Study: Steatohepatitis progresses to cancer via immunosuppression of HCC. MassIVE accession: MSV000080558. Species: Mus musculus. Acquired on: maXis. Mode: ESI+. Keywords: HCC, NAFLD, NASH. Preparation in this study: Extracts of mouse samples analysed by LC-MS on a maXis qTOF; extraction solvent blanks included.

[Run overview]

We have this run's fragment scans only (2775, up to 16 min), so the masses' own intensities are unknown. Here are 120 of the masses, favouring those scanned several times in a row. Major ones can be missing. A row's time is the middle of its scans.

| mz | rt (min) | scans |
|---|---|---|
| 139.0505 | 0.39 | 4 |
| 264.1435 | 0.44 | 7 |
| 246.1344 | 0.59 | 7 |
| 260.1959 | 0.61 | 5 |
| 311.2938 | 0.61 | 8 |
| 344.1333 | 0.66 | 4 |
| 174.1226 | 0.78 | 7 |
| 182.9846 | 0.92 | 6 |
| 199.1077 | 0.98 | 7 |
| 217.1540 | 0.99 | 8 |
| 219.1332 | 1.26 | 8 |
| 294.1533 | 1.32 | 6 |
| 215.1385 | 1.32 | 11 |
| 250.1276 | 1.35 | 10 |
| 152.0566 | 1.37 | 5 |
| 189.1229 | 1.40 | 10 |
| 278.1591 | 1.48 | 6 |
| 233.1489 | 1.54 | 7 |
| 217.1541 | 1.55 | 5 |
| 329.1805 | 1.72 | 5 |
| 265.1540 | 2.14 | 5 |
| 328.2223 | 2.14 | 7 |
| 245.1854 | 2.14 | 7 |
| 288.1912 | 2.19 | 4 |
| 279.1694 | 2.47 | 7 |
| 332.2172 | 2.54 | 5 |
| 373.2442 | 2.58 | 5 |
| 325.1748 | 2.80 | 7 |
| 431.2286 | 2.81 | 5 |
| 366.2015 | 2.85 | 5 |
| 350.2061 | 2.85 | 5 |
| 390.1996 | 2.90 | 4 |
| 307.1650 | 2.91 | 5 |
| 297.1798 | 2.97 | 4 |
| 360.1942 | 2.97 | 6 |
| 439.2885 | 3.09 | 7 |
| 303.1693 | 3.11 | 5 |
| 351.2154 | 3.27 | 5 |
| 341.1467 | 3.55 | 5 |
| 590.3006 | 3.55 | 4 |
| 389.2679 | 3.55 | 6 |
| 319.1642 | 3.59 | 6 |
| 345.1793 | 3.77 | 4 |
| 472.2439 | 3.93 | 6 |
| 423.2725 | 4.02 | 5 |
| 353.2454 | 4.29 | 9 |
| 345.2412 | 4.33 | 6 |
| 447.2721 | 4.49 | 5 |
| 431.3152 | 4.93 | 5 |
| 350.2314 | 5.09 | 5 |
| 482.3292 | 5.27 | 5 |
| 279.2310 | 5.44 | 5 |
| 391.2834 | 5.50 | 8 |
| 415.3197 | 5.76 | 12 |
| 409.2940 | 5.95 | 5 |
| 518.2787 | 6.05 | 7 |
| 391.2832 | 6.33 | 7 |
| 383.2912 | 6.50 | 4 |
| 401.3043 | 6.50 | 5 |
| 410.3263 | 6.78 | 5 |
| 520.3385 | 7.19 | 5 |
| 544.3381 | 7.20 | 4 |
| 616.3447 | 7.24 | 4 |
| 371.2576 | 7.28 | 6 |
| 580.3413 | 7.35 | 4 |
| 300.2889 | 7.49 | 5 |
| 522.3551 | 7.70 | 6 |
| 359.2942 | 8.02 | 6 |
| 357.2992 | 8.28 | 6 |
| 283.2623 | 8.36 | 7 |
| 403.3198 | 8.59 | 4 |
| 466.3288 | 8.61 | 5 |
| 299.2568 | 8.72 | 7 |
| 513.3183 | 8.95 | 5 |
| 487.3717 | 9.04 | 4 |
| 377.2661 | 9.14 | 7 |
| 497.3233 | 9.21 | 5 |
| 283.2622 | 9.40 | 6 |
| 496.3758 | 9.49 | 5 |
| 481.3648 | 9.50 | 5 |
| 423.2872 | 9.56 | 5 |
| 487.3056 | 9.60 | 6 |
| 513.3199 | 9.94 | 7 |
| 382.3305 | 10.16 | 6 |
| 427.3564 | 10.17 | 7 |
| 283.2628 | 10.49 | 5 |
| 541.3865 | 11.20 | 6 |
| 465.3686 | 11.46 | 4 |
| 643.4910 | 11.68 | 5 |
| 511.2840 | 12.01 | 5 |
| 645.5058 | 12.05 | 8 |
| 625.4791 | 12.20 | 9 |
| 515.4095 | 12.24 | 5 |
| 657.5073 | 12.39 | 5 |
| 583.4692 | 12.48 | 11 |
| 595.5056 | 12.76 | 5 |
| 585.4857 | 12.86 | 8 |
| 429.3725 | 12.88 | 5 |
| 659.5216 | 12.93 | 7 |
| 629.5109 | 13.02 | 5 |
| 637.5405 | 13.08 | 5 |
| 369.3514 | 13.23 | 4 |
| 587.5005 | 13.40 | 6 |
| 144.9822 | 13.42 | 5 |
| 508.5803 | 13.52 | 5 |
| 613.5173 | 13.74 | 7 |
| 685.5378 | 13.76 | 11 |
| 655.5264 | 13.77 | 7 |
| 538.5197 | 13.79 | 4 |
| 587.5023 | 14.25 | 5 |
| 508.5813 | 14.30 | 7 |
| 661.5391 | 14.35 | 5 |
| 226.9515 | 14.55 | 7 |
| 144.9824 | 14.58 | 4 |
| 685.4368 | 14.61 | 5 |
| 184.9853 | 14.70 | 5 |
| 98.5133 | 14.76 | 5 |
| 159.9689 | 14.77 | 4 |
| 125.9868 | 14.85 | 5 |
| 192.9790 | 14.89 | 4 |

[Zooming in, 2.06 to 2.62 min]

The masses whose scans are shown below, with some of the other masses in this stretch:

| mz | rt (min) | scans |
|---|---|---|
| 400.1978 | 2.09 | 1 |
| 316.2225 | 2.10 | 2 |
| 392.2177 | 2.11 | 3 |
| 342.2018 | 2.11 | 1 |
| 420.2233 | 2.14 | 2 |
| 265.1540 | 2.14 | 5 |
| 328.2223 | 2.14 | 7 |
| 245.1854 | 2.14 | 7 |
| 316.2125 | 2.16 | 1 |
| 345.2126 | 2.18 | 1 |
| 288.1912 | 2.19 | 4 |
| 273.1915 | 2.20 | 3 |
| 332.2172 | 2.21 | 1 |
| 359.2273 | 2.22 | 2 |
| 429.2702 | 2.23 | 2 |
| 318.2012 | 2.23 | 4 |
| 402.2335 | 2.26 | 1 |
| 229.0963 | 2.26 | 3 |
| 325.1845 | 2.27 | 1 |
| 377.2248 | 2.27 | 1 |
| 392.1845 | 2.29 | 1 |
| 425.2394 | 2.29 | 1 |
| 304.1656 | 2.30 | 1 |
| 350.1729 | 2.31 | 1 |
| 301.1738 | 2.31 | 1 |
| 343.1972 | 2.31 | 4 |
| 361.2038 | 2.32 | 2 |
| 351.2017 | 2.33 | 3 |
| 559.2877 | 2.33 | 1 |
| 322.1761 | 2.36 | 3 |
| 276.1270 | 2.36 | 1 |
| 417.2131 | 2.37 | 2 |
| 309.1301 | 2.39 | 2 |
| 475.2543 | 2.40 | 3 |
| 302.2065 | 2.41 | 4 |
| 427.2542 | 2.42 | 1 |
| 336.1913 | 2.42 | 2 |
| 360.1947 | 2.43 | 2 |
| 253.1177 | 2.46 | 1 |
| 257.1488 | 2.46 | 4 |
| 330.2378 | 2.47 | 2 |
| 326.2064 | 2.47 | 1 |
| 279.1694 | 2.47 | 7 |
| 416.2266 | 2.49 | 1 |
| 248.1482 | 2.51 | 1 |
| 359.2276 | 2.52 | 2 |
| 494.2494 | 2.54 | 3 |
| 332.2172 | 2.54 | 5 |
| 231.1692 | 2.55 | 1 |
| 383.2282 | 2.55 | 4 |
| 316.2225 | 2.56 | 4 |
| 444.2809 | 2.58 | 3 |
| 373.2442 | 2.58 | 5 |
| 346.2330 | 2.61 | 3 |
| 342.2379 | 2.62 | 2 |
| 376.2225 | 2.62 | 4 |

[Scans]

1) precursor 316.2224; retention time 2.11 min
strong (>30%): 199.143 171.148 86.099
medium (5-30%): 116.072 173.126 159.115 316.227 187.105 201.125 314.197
Best ion formula, uncertain: C15H30N3O4+. This scan alone may not settle the call.

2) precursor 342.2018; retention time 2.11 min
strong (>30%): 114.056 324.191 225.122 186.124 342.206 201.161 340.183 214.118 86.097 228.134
Best ion formula, uncertain: C16H28N3O5+.
Peaks:
- m/z 342.206 precursor
- m/z 324.191 C16H26N3O4+
- m/z 228.134 C10H18N3O3+
- m/z 201.161 C10H21N2O2+
- m/z 186.124 C8H16N3O2+
- m/z 114.056 C5H8NO2+
- m/z 86.097 C5H12N+

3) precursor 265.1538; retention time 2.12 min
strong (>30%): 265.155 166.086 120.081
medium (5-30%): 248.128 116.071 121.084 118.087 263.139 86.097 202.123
C14H21N2O3+; most likely C14H20N2O3 as [M+H]+. No structure assigned.
Peaks:
- m/z 265.155 precursor
- m/z 248.128 C14H18NO3+
- m/z 202.123 C13H16NO+
- m/z 166.086 C9H12NO2+
- m/z 120.081 C8H10N+
- m/z 116.071 C5H10NO2+
- m/z 86.097 C5H12N+
Possible structures for C14H20N2O3 [M+H]+ (probability):
- 2-(4-aminopentanoylamino)-3-phenylpropanoic acid, CC(N)CCC(=O)NC(Cc1ccccc1)C(=O)O 0.21
- 2-(5-aminopentanoylamino)-3-phenylpropanoic acid, NCCCCC(=O)NC(Cc1ccccc1)C(=O)O 0.15
- other 0.64

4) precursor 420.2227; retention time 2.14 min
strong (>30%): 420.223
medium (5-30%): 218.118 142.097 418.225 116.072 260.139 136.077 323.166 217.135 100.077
C20H30N5O5+; most likely C20H29N5O5 as [M+H]+. No structure assigned. This scan alone may not settle the call.
Peaks:
- m/z 420.223 precursor
- m/z 260.139 C14H18N3O2+
- m/z 218.118 C13H16NO2+
- m/z 217.135 C13H17N2O+
- m/z 142.097 C6H12N3O+
- m/z 116.072 C5H10NO2+
Possible structures for C20H29N5O5 [M+H]+ (probability):
- NC(N)=NCCCCC(=O)NC(Cc1ccc(O)cc1)C(=O)N1CCCC1C(=O)O (in silico) 0.19
- other 0.81

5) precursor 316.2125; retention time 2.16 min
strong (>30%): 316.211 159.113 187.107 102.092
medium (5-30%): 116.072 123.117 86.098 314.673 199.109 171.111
Best ion formula, uncertain: C16H30NO5+. This scan alone may not settle the call.

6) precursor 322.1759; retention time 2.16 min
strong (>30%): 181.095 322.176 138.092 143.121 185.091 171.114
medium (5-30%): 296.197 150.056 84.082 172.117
Fragments with one fitting formula: 84.082 C5H10N+. Often a marker: 84.082 (lysine or pipecolate immonium); isomers are possible.

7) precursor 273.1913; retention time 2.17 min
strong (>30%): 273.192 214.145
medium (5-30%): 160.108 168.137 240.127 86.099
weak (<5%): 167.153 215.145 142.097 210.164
C12H25N4O3+; most likely C12H24N4O3 as [M+H]+. No structure assigned. This scan alone may not settle the call.
Peaks:
- m/z 273.192 precursor
- m/z 214.145 C11H20NO3+
- m/z 160.108 C6H14N3O2+
- m/z 142.097 C6H12N3O+

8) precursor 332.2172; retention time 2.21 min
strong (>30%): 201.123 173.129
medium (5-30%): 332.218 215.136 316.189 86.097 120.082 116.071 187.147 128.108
C15H30N3O5+; most likely C15H29N3O5 as [M+H]+. No structure assigned.
Peaks:
- m/z 332.218 precursor
- m/z 316.189 C14H26N3O5+
- m/z 201.123 C9H17N2O3+
- m/z 173.129 C8H17N2O2+
- m/z 116.071 C5H10NO2+
- m/z 86.097 C5H12N+
Possible structures for C15H29N3O5 [M+H]+ (probability):
- Ser-Leu-Leu, CC(C)CC(NC(=O)C(CC(C)C)NC(=O)C(N)CO)C(=O)O 0.23
- Ser-Leu-Ile, CCC(C)C(NC(=O)C(CC(C)C)NC(=O)C(N)CO)C(=O)O 0.09
- Ser-Ile-Leu, CCC(C)C(NC(=O)C(N)CO)C(=O)NC(CC(C)C)C(=O)O 0.07
- Ser-Ile-Ile, CCC(C)C(NC(=O)C(NC(=O)C(N)CO)C(C)CC)C(=O)O 0.05
- other 0.56

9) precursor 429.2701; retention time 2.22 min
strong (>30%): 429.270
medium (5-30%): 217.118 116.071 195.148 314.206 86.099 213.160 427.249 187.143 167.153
C20H37N4O6+; most likely C20H36N4O6 as [M+H]+. No structure assigned.
Peaks:
- m/z 429.270 precursor
- m/z 314.206 C15H28N3O4+
- m/z 217.118 C9H17N2O4+
- m/z 213.160 C11H21N2O2+
- m/z 195.148 C11H19N2O+
- m/z 116.071 C5H10NO2+

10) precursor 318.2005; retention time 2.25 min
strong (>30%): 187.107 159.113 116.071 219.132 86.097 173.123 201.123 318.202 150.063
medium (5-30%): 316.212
Best ion formula, uncertain: C14H28N3O5+. This scan alone may not settle the call.
Peaks:
- m/z 318.202 precursor
- m/z 201.123 C9H17N2O3+
- m/z 187.107 C8H15N2O3+
- m/z 159.113 C7H15N2O2+
- m/z 116.071 C5H10NO2+
- m/z 86.097 C5H12N+
Possible structures for C14H27N3O5 [M+H]+ (probability):
- Leu-Ser-Val, CC(C)CC(N)C(=O)NC(CO)C(=O)NC(C(=O)O)C(C)C 0.10
- Ser-Val-Ile, CCC(C)C(NC(=O)C(NC(=O)C(N)CO)C(C)C)C(=O)O 0.08
- Ile-Ser-Val, CCC(C)C(N)C(=O)NC(CO)C(=O)NC(C(=O)O)C(C)C 0.06
- Ser-Ile-Val, CCC(C)C(NC(=O)C(N)CO)C(=O)NC(C(=O)O)C(C)C 0.05
- Val-Ser-Ile, CCC(C)C(NC(=O)C(CO)NC(=O)C(N)C(C)C)C(=O)O 0.05
- other 0.66

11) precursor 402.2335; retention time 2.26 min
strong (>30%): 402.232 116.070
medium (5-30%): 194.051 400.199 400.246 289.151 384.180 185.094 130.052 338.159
Fragments with one fitting formula: 116.070 C5H10NO2+.

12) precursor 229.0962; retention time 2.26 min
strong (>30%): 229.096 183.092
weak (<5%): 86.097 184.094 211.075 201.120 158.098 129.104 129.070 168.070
Tentatively CC1=NC(C(=O)O)Cc2c1[nH]c1ccccc21 (C13H12N2O2, [M+H]+). This scan alone may not settle the call.
Peaks:
- m/z 229.096 precursor
- m/z 183.092 C12H11N2+
Possible structures for C13H12N2O2 [M+H]+ (probability):
- CC1=NC(C(=O)O)Cc2c1[nH]c1ccccc21 0.56
- other 0.44

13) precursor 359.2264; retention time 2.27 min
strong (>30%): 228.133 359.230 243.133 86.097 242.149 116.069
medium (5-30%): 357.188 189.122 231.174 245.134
Ion formula C16H31N4O5+; adduct and structure open. This scan alone may not settle the call.

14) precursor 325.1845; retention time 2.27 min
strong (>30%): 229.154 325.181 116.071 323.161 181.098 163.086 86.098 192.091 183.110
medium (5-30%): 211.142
Fragments with one fitting formula: 116.071 C5H10NO2+.

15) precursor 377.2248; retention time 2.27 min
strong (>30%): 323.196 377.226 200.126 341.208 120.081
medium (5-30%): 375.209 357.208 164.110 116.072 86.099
Losses from the precursor: 3 H2O to 323.196. Fragments with one fitting formula: 120.081 C8H10N+. Often a marker: 120.081 (phenylalanine immonium); isomers are possible.

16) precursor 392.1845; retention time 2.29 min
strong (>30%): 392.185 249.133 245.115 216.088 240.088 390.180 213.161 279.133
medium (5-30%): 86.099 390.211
Unknown.

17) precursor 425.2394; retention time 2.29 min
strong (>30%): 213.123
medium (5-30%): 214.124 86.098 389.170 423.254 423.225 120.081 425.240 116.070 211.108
Best ion formula, uncertain: C20H33N4O6+.
Peaks:
- m/z 425.240 precursor
- m/z 213.123 C10H17N2O3+
- m/z 211.108 C10H15N2O3+
- m/z 120.081 C8H10N+
- m/z 116.070 C5H10NO2+

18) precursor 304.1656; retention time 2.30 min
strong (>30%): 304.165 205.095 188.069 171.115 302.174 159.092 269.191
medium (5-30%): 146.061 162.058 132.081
Best ion formula, uncertain: C16H22N3O3+.

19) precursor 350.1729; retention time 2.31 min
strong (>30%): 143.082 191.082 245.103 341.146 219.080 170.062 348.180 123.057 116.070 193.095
Best ion formula, uncertain: C14H28N3O5S+. This scan alone may not settle the call.
Peaks:
- m/z 219.080 C8H15N2O3S+
- m/z 191.082 C10H11N2O2+
- m/z 143.082 C6H11N2O2+
- m/z 116.070 C5H10NO2+

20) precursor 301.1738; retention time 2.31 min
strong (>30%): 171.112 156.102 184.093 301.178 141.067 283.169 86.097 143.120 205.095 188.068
Best ion formula, uncertain: C14H25N2O5+. The call may need more than this one scan.

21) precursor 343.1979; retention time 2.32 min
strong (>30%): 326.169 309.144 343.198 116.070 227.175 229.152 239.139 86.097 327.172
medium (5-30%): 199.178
C15H27N4O5+; most likely C15H26N4O5 as [M+H]+. No structure assigned.
Peaks:
- m/z 343.198 precursor
- m/z 326.169 C15H24N3O5+
- m/z 239.139 C12H19N2O3+
- m/z 227.175 C12H23N2O2+
- m/z 116.070 C5H10NO2+
- m/z 86.097 C5H12N+

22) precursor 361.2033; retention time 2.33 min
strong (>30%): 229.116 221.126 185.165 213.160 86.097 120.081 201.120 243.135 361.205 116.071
Fragments with one fitting formula: 120.081 C8H10N+, 116.071 C5H10NO2+. Often a marker: 120.081 (phenylalanine immonium); isomers are possible.

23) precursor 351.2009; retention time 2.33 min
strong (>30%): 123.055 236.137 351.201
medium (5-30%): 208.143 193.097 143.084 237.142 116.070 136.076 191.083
C17H27N4O4+; most likely C17H26N4O4 as [M+H]+. No structure assigned. This scan alone may not settle the call.
Peaks:
- m/z 351.201 precursor
- m/z 208.143 C11H18N3O+
- m/z 193.097 C10H13N2O2+
- m/z 136.076 C8H10NO+
- m/z 123.055 C6H7N2O+
- m/z 116.070 C5H10NO2+

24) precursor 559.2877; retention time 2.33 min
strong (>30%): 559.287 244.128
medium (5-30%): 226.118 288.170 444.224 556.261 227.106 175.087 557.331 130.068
No confident match or formula.

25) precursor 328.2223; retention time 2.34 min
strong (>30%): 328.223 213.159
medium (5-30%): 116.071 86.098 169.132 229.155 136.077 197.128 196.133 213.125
C16H30N3O4+; most likely C16H29N3O4 as [M+H]+. No structure assigned.
Peaks:
- m/z 328.223 precursor
- m/z 229.155 C11H21N2O3+
- m/z 213.159 C11H21N2O2+
- m/z 213.125 C13H15N3+•
- m/z 197.128 C10H17N2O2+
- m/z 196.133 C11H18NO2+
- m/z 116.071 C5H10NO2+
Possible structures for C16H29N3O4 [M+H]+ (probability):
- Leu-Val-Pro, CC(C)CC(N)C(=O)NC(C(=O)N1CCCC1C(=O)O)C(C)C 0.06
- Ile-Val-Pro, CCC(C)C(N)C(=O)NC(C(=O)N1CCCC1C(=O)O)C(C)C 0.04
- Val-Leu-Pro, CC(C)CC(NC(=O)C(N)C(C)C)C(=O)N1CCCC1C(=O)O 0.03
- other 0.87

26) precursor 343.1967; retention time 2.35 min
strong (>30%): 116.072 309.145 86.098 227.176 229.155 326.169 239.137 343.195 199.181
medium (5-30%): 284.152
Best ion formula, uncertain: C15H27N4O5+.

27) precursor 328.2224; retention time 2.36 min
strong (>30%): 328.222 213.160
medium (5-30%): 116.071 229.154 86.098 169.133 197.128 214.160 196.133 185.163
Ion formula C16H30N3O4+; adduct and structure open.
Peaks:
- m/z 328.222 precursor
- m/z 229.154 C11H21N2O3+
- m/z 213.160 C11H21N2O2+
- m/z 197.128 C10H17N2O2+
- m/z 196.133 C11H18NO2+
- m/z 169.133 C9H17N2O+
- m/z 116.071 C5H10NO2+

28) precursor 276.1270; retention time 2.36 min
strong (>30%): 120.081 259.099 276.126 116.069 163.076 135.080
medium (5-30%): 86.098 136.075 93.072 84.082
Best ion formula, uncertain: C12H22NO4S+. This scan alone may not settle the call.

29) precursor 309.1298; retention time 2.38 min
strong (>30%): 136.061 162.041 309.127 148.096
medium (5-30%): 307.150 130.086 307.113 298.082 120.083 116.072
Fragments with one fitting formula: 148.096 C6H14NO3+.

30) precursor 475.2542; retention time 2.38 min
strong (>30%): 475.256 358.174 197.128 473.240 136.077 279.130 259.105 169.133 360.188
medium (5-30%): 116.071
C24H35N4O6+; most likely C24H34N4O6 as [M+H]+. No structure assigned.

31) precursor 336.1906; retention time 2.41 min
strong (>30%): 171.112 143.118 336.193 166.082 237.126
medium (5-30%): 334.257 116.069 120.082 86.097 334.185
Best ion formula, uncertain: C17H26N3O4+.
Peaks:
- m/z 336.193 precursor
- m/z 237.126 C15H15N3+•
- m/z 171.112 C8H15N2O2+
- m/z 166.082 C4H12N3O4+
- m/z 143.118 C7H15N2O+
- m/z 120.082 C8H10N+
- m/z 86.097 C5H12N+
Possible structures for C17H25N3O4 [M+H]+ (probability):
- Gly-Leu-Phe, CC(C)CC(NC(=O)CN)C(=O)NC(Cc1ccccc1)C(=O)O 0.21
- Gly-Ile-Phe, CCC(C)C(NC(=O)CN)C(=O)NC(Cc1ccccc1)C(=O)O 0.05
- Leu-Gly-Phe, CC(C)CC(N)C(=O)NCC(=O)NC(Cc1ccccc1)C(=O)O 0.04
- other 0.70

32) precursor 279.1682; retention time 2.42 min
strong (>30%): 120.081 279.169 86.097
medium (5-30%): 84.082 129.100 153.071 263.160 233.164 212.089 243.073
Tentatively H-Ile-Phe, CCC(C)C(N)C(=O)NC(Cc1ccccc1)C(=O)O or a related isomer (C15H22N2O3, [M+H]+). This scan alone may not settle the call.
Peaks:
- m/z 279.169 precursor
- m/z 233.164 C14H21N2O+
- m/z 120.081 C8H10N+
- m/z 86.097 C5H12N+
Possible structures for C15H22N2O3 [M+H]+ (probability):
- H-Ile-Phe, CCC(C)C(N)C(=O)NC(Cc1ccccc1)C(=O)O 0.26
- H-Leu-Phe-OH, CC(C)CC(N)C(=O)NC(Cc1ccccc1)C(=O)O 0.16
- other 0.58

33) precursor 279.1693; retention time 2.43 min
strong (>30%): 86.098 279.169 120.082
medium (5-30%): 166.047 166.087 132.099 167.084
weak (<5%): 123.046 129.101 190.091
Best ion formula, uncertain: C15H23N2O3+.

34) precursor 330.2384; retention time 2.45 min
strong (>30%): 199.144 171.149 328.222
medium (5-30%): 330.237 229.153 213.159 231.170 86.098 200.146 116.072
C16H32N3O4+; most likely C16H31N3O4 as [M+H]+. No structure assigned.
Peaks:
- m/z 330.237 precursor
- m/z 231.170 C11H23N2O3+
- m/z 213.159 C11H21N2O2+
- m/z 199.144 C10H19N2O2+
- m/z 171.149 C9H19N2O+
- m/z 116.072 C5H10NO2+

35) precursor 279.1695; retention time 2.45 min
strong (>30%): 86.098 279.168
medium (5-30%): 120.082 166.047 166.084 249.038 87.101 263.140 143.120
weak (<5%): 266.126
C15H23N2O3+; most likely C15H22N2O3 as [M+H]+. No structure assigned.

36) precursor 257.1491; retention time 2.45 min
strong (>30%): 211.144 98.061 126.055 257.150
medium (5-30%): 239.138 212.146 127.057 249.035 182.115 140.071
C12H21N2O4+; most likely C12H20N2O4 as [M+H]+. No structure assigned. Likely class: Carboxylic acids and derivatives.
Peaks:
- m/z 257.150 precursor
- m/z 239.138 C12H19N2O3+
- m/z 211.144 C11H19N2O2+
- m/z 140.071 C7H10NO2+
- m/z 126.055 C6H8NO2+
- m/z 98.061 C5H8NO+
Possible structures for C12H20N2O4 [M+H]+ (probability):
- CCC(C)C(NC(=O)C1CCCN1C=O)C(=O)O (in silico) 0.09
- CCC(C)C(NC(=O)CN1CCCC1=O)C(=O)O 0.07
- CCC(C)C(NC(=O)C1CCC(=O)N1C)C(=O)O 0.05
- CC(C)CC(NC(=O)C1CCCN1C=O)C(=O)O (in silico) 0.03
- other 0.76

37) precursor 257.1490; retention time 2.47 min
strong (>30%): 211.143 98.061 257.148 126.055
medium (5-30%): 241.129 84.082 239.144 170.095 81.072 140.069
Not annotated.

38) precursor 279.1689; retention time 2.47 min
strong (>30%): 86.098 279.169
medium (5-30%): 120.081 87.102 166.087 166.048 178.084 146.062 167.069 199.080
C15H23N2O3+; most likely C15H22N2O3 as [M+H]+. No structure assigned.

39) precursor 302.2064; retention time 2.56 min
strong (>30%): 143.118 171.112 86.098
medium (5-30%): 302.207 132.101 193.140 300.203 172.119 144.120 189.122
C14H28N3O4+; most likely C14H27N3O4 as [M+H]+. No structure assigned. This scan alone may not settle the call.
Peaks:
- m/z 302.207 precursor
- m/z 171.112 C8H15N2O2+
- m/z 143.118 C7H15N2O+
- m/z 132.101 C6H14NO2+
Possible structures for C14H27N3O4 [M+H]+ (probability):
- Ala-Leu-Val, CC(C)CC(NC(=O)C(C)N)C(=O)NC(C(=O)O)C(C)C 0.15
- Ala-Ile-Val, CCC(C)C(NC(=O)C(C)N)C(=O)NC(C(=O)O)C(C)C 0.08
- Ala-Val-Leu, CC(C)CC(NC(=O)C(NC(=O)C(C)N)C(C)C)C(=O)O 0.03
- other 0.74

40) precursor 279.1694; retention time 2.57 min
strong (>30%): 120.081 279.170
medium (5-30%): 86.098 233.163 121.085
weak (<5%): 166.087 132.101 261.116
Tentatively H-Ile-Phe, CCC(C)C(N)C(=O)NC(Cc1ccccc1)C(=O)O or a related isomer (C15H22N2O3, [M+H]+). Likely class: Carboxylic acids and derivatives. This scan alone may not settle the call.
Peaks:
- m/z 279.170 precursor
- m/z 120.081 C8H10N+
Possible structures for C15H22N2O3 [M+H]+ (probability):
- H-Ile-Phe, CCC(C)C(N)C(=O)NC(Cc1ccccc1)C(=O)O 0.26
- H-Leu-Phe-OH, CC(C)CC(N)C(=O)NC(Cc1ccccc1)C(=O)O 0.16
- other 0.58

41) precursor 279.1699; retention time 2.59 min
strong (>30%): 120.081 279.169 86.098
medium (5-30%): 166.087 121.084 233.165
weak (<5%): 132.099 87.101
Tentatively H-Ile-Phe, CCC(C)C(N)C(=O)NC(Cc1ccccc1)C(=O)O or a related isomer (C15H22N2O3, [M+H]+). This scan alone may not settle the call.
Peaks:
- m/z 279.169 precursor
- m/z 233.165 C14H21N2O+
- m/z 166.087 C9H12NO2+
- m/z 120.081 C8H10N+
Possible structures for C15H22N2O3 [M+H]+ (probability):
- H-Ile-Phe, CCC(C)C(N)C(=O)NC(Cc1ccccc1)C(=O)O 0.26
- H-Leu-Phe-OH, CC(C)CC(N)C(=O)NC(Cc1ccccc1)C(=O)O 0.16
- other 0.58

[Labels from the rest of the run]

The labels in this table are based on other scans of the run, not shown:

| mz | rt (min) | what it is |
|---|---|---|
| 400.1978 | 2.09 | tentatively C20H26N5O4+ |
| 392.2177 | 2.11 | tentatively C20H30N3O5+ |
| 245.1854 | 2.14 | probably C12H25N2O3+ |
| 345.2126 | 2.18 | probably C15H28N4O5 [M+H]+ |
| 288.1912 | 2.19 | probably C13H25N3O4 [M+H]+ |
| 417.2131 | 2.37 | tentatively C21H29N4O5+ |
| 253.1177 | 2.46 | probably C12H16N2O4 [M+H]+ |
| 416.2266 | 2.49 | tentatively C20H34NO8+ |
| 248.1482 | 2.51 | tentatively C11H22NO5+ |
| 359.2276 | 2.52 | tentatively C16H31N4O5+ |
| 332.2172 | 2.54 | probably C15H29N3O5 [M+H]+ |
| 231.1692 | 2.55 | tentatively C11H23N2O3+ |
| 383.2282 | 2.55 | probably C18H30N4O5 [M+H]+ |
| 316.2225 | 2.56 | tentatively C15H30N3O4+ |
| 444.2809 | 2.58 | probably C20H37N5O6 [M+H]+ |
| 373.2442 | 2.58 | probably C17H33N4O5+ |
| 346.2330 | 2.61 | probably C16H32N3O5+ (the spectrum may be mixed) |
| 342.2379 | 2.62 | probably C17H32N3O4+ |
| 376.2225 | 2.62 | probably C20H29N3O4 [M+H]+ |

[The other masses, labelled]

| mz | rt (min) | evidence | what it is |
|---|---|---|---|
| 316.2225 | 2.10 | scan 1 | tentatively C15H30N3O4+ |
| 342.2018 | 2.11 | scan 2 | tentatively C16H28N3O5+ |
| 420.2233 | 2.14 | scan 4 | probably C20H29N5O5 [M+H]+ |
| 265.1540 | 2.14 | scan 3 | probably C14H20N2O3 [M+H]+ |
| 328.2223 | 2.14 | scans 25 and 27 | probably C16H29N3O4 [M+H]+ |
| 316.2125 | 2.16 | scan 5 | tentatively C16H30NO5+ |
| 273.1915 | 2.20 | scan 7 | probably C12H24N4O3 [M+H]+ |
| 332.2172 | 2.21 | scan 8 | probably C15H29N3O5 [M+H]+ |
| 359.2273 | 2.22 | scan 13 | probably C16H31N4O5+ |
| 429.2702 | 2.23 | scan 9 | probably C20H36N4O6 [M+H]+ |
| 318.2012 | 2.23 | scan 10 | tentatively C14H28N3O5+ |
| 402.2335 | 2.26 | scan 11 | not assigned |
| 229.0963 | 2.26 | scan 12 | tentatively CC1=NC(C(=O)O)Cc2c1[nH]c1ccccc21, C13H12N2O2 [M+H]+ |
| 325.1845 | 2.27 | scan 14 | not assigned |
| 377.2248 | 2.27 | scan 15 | not assigned |
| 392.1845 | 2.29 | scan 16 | not assigned |
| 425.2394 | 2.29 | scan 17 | tentatively C20H33N4O6+ |
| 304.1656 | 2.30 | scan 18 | tentatively C16H22N3O3+ |
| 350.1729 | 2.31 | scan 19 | tentatively C14H28N3O5S+ |
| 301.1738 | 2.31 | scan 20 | tentatively C14H25N2O5+ |
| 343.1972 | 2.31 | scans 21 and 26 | probably C15H26N4O5 [M+H]+ |
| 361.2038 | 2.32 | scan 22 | not assigned |
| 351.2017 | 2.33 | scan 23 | probably C17H26N4O4 [M+H]+ |
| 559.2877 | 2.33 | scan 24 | not assigned |
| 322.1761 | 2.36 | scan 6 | not assigned |
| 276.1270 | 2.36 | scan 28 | tentatively C12H22NO4S+ |
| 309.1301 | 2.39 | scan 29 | not assigned |
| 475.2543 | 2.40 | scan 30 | probably C24H34N4O6 [M+H]+ |
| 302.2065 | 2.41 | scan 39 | probably C14H27N3O4 [M+H]+ |
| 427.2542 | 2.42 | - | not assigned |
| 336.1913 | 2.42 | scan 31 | tentatively C17H26N3O4+ |
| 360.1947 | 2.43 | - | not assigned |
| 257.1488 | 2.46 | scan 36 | probably C12H20N2O4 [M+H]+ |
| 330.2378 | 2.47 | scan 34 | probably C16H31N3O4 [M+H]+ |
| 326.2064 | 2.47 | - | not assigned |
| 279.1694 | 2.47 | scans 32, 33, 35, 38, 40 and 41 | tentatively H-Ile-Phe or an isomer, C15H22N2O3 [M+H]+ |
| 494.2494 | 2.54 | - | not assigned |